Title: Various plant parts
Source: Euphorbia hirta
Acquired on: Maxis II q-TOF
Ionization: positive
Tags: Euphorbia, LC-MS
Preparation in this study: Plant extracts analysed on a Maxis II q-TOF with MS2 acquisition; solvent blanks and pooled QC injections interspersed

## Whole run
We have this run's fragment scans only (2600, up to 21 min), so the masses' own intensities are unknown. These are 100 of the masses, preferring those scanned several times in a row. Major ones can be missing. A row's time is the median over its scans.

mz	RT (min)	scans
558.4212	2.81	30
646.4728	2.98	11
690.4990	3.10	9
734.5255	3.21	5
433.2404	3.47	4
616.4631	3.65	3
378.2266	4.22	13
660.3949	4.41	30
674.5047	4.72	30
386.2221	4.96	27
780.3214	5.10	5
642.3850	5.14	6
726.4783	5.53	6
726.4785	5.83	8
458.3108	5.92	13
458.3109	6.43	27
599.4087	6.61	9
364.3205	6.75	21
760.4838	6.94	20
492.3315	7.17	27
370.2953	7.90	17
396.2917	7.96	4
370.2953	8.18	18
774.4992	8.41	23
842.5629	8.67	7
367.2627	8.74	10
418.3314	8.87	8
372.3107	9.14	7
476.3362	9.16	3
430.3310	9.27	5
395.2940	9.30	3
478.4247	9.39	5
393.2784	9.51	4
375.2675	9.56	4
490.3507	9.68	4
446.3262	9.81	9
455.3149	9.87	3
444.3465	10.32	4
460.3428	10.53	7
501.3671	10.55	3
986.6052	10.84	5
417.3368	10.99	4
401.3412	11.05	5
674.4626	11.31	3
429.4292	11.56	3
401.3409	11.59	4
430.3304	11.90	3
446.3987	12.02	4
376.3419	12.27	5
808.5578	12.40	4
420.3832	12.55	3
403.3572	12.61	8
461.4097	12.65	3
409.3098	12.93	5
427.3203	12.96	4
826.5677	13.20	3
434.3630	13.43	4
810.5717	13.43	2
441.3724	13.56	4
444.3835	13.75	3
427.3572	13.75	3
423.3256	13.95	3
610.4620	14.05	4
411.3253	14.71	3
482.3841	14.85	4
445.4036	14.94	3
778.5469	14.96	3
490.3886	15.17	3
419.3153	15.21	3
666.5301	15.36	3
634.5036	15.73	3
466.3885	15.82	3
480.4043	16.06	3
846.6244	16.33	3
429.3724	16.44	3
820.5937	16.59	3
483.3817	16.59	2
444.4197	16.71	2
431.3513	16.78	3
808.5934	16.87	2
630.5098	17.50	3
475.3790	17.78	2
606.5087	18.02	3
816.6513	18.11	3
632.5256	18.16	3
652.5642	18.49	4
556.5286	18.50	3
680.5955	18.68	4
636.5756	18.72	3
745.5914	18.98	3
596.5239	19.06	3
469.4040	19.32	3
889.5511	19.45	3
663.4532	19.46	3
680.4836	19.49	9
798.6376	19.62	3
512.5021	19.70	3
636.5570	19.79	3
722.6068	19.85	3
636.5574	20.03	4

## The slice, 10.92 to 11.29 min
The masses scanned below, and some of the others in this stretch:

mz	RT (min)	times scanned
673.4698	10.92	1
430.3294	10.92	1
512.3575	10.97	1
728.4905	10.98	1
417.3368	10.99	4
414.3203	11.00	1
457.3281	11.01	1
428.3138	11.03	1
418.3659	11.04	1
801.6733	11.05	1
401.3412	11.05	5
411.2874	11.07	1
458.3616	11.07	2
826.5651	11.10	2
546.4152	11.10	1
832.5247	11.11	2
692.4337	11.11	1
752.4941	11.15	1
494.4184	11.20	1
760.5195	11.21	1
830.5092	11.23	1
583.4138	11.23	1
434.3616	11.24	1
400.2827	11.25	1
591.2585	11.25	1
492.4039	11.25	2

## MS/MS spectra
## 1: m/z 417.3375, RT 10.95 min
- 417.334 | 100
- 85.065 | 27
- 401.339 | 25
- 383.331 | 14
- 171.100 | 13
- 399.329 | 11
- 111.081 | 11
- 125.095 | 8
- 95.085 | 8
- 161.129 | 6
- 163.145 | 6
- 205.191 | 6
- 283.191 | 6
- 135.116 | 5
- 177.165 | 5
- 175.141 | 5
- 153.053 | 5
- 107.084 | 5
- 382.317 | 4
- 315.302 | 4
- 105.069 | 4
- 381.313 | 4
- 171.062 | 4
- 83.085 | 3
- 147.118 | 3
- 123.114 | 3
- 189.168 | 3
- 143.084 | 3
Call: Fragments: 111.081 C7H11O+, 85.065 C5H9O+. Tentative composition C27H45O3+.

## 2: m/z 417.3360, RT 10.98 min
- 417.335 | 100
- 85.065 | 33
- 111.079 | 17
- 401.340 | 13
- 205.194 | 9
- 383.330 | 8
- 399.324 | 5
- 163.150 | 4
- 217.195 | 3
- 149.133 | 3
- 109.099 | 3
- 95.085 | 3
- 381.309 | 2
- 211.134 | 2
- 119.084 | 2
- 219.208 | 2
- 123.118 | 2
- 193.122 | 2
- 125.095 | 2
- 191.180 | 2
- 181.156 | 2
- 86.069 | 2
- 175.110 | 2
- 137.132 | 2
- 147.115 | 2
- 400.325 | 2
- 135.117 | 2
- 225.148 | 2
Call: Fragments: 399.324 C27H43O2+, 205.194 C15H25+, 111.079 C7H11O+, 85.065 C5H9O+. Tentative composition C27H45O3+. Estimated probability 0.72.

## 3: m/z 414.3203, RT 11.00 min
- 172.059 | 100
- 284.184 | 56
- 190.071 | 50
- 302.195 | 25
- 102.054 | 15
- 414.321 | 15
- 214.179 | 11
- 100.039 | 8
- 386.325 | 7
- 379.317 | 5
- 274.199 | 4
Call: Fragments: 302.195 C15H28NO5+, 284.184 C15H26NO4+, 190.071 C7H12NO5+, 102.054 C4H8NO2+. C23H44NO5+; most likely C23H43NO5 as [M+H]+. No structure assigned. Estimated probability 0.93.

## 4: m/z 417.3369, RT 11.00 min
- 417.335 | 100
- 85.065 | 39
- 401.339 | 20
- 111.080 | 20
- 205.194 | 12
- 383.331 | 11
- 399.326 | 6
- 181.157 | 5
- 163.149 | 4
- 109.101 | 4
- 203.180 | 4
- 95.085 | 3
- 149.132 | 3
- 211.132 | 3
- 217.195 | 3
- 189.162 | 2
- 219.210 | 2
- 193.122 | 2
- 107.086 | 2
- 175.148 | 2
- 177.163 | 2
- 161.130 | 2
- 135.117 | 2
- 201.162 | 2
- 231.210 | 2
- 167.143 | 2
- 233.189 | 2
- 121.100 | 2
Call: Fragment formulas: 111.080 C7H11O+, 85.065 C5H9O+. Tentative composition C27H45O3+. Estimated probability 0.72.

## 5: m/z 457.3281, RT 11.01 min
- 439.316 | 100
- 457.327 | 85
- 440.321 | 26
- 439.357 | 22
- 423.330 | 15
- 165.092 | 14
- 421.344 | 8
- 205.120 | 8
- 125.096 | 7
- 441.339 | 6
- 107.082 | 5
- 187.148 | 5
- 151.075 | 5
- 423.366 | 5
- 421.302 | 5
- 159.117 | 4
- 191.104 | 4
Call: Fragment formulas: 439.316 C27H44NaO3+, 187.148 C14H19+, 125.096 C8H13O+. Tentative composition C27H46NaO4+. Estimated probability 0.60.

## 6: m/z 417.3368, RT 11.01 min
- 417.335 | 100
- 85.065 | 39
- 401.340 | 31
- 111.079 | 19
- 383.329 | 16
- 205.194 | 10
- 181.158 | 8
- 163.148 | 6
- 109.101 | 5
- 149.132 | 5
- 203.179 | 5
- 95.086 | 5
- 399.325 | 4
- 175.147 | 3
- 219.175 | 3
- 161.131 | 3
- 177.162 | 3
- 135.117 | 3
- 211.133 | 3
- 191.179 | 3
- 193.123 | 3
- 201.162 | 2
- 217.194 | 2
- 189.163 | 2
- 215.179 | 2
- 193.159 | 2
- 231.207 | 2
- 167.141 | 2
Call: Fragment formulas: 181.158 C12H21O+, 163.148 C12H19+, 111.079 C7H11O+, 85.065 C5H9O+. Tentative composition C27H45O3+. Estimated probability 0.72.

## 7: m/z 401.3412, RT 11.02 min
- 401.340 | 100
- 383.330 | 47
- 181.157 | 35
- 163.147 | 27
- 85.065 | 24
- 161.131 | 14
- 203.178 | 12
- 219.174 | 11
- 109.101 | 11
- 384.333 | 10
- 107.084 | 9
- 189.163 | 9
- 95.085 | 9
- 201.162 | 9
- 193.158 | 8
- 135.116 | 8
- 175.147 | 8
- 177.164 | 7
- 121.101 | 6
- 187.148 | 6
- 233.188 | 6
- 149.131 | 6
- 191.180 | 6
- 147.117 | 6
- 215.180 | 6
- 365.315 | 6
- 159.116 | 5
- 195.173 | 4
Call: Fragment formulas: 383.330 C27H43O+, 181.157 C12H21O+. C27H45O2+; most likely C27H44O2 as [M+H]+. No structure assigned. Estimated probability 0.84.

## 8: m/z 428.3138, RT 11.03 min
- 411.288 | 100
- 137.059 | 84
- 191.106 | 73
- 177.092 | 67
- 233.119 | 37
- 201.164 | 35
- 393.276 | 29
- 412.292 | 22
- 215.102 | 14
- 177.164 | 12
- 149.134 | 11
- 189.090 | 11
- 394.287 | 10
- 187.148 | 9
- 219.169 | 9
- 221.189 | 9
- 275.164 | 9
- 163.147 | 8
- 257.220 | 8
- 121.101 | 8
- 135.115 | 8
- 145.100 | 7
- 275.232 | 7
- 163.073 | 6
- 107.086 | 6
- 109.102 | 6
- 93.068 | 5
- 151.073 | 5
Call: Assigned product ions: 411.288 C27H39O3+, 201.164 C15H21+, 191.106 C12H15O2+, 137.059 C8H9O2+. Ion formula C27H42NO3+; adduct and structure open. Estimated probability 0.97.

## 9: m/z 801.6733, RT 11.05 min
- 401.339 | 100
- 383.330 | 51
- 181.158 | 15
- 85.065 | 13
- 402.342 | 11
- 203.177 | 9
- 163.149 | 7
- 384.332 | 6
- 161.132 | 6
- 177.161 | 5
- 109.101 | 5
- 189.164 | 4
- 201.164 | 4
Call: Appears at about the same time as scan 7, and the two masses fit one molecule, C27H44O2, as [M+H]+ there and [2M+H]+ here. So this ion is probably C54H89O4+.

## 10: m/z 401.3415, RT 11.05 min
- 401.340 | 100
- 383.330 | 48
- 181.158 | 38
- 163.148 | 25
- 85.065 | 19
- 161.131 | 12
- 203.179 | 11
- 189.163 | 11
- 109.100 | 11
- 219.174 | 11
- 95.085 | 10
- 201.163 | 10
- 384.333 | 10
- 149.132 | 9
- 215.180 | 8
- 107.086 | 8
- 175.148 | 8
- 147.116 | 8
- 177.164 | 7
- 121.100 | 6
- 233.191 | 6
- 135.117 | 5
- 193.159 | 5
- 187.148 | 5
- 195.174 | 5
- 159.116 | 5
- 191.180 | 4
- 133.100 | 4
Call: Assigned product ions: 383.330 C27H43O+, 181.158 C12H21O+, 163.148 C12H19+. Ion formula C27H45O2+; adduct and structure open. Estimated probability 1.00.

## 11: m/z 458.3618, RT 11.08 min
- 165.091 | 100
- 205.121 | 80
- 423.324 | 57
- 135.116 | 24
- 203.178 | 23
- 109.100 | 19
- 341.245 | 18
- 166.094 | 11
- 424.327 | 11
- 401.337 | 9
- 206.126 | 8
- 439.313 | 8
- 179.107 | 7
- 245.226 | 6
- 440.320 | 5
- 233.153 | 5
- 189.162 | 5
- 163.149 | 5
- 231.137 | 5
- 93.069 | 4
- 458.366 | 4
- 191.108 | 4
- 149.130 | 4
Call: Fragments: 205.121 C13H17O2+, 165.091 C10H13O2+. C29H48NO3+; most likely C29H44O3 as [M+NH4]+. No structure assigned. Estimated probability 0.90.

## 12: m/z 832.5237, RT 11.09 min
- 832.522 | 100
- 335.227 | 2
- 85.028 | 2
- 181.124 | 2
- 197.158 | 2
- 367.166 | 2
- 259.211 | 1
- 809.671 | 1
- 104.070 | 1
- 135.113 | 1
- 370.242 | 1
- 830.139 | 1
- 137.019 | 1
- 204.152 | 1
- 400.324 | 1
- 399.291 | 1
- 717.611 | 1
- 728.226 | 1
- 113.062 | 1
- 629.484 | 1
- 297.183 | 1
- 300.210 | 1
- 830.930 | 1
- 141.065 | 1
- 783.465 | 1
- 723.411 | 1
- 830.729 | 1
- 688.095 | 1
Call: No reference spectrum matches. No confident formula. Fragments with one fitting formula: 141.065 C6H9N2O2+, 104.070 C4H10NO2+, 85.028 C4H5O2+.

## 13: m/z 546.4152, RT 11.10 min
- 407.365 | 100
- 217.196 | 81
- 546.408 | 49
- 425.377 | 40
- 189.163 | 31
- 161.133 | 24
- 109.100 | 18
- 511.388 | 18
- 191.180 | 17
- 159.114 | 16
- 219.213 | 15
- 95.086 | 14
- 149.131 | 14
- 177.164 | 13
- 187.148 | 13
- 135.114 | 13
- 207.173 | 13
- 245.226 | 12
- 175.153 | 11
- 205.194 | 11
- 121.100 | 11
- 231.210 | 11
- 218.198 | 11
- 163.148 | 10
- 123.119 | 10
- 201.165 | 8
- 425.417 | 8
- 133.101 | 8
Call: Assigned ions: 425.377 C30H49O+, 407.365 C30H47+, 189.163 C14H21+. Tentative composition C33H56NO5+. Estimated probability 0.78.

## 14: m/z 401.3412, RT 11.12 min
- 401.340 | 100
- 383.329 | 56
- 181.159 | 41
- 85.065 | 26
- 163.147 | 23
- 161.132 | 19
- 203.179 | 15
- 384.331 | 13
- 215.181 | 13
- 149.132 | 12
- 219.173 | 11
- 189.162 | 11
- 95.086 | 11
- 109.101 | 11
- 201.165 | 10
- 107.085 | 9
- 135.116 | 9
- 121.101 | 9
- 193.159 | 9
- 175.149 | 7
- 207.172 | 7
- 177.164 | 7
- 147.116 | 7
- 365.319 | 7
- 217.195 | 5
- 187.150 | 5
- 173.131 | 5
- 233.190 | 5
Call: Fragments: 383.329 C27H43O+, 181.159 C12H21O+, 85.065 C5H9O+. Ion formula C27H45O2+; adduct and structure open. Estimated probability 0.99.

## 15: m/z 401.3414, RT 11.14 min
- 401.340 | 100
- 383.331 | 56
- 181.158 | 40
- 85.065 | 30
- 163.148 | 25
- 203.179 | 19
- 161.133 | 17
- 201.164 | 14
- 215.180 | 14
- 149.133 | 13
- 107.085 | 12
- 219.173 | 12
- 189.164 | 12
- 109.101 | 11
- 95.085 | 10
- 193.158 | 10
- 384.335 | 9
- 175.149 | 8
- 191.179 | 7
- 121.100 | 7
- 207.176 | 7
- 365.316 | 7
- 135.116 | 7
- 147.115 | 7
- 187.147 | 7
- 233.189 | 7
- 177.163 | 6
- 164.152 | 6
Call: Assigned product ions: 383.331 C27H43O+, 181.158 C12H21O+, 85.065 C5H9O+. Ion formula C27H45O2+; adduct and structure open. Estimated probability 0.99.

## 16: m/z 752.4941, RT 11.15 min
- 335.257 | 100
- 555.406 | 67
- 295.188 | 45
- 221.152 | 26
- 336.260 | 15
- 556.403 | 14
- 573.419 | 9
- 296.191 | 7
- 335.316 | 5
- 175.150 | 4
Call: Fragments: 556.403 C27H58NO10+, 335.257 C21H35O3+. Tentative composition C41H70NO11+. Estimated probability 0.79.

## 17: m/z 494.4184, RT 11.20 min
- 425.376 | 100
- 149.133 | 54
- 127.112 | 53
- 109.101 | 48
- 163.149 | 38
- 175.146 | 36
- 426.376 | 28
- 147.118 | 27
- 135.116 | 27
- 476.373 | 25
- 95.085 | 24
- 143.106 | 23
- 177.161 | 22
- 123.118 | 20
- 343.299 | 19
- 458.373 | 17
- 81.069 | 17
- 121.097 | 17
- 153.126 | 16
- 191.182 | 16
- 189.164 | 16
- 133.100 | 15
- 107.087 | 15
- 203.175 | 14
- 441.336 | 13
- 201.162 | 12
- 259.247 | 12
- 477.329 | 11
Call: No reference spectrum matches. No confident formula. Fragments with one fitting formula: 143.106 C8H15O2+, 127.112 C8H15O+, 109.101 C8H13+, 95.085 C7H11+.

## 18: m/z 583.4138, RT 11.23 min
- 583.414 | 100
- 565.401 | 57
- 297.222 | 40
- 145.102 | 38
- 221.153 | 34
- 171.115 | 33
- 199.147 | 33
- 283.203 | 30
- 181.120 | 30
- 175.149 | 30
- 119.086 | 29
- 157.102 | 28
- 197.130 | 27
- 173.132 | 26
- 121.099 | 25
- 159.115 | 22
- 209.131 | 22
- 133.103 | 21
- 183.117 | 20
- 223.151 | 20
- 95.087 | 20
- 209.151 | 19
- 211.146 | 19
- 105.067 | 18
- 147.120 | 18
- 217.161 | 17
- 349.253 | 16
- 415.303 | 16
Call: Assigned ions: 565.401 C40H53O2+, 297.222 C21H29O+, 221.153 C14H21O2+, 145.102 C11H13+. Ion formula C40H55O3+; adduct and structure open.

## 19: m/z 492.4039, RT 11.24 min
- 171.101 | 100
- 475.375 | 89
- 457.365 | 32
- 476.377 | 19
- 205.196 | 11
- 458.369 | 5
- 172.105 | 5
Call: Fragments: 475.375 C30H51O4+, 457.365 C30H49O3+, 171.101 C9H15O3+. Ion formula C30H54NO4+; adduct and structure open. Estimated probability 1.00.

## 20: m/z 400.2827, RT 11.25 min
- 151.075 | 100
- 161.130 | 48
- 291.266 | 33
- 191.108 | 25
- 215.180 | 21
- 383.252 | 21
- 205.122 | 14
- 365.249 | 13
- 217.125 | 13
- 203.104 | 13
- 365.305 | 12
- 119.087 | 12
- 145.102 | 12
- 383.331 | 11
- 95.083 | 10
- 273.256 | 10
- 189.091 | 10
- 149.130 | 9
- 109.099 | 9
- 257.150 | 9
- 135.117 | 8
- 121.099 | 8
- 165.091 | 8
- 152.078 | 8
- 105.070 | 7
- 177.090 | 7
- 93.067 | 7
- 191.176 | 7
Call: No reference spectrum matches. No confident formula. Fragments with one fitting formula: 165.091 C10H13O2+, 151.075 C9H11O2+, 105.070 C8H9+.

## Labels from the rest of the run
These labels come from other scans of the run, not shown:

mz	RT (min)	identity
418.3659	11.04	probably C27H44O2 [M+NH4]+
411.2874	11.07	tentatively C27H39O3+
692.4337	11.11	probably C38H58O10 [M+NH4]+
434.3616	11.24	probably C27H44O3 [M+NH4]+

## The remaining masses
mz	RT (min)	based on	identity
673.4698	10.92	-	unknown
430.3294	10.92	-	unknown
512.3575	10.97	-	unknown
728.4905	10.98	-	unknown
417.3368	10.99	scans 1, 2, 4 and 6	tentatively C27H45O3+
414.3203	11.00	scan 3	probably C23H43NO5 [M+H]+
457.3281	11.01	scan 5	tentatively C27H46NaO4+
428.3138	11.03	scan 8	C27H42NO3+
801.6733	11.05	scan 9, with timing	probably [2M+H]+ of the molecule that gives 401.3412 (C27H44O2)
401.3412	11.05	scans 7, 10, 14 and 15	probably C27H44O2 [M+H]+
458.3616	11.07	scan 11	probably C29H44O3 [M+NH4]+
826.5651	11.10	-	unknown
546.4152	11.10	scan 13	tentatively C33H56NO5+
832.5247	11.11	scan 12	unknown
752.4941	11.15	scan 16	tentatively C41H70NO11+
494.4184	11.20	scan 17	unknown
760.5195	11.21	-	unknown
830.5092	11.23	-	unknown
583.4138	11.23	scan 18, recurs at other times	probably C40H55O3+ (perhaps background, or a peak's tail)
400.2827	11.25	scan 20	unknown
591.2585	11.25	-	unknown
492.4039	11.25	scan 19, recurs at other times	C30H54NO4+ (perhaps background, or a peak's tail)

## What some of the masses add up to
- At 11.05 min, 2 masses probably come from one molecule, C27H44O2: 401.3412 [M+H]+ and 801.6733 [2M+H]+.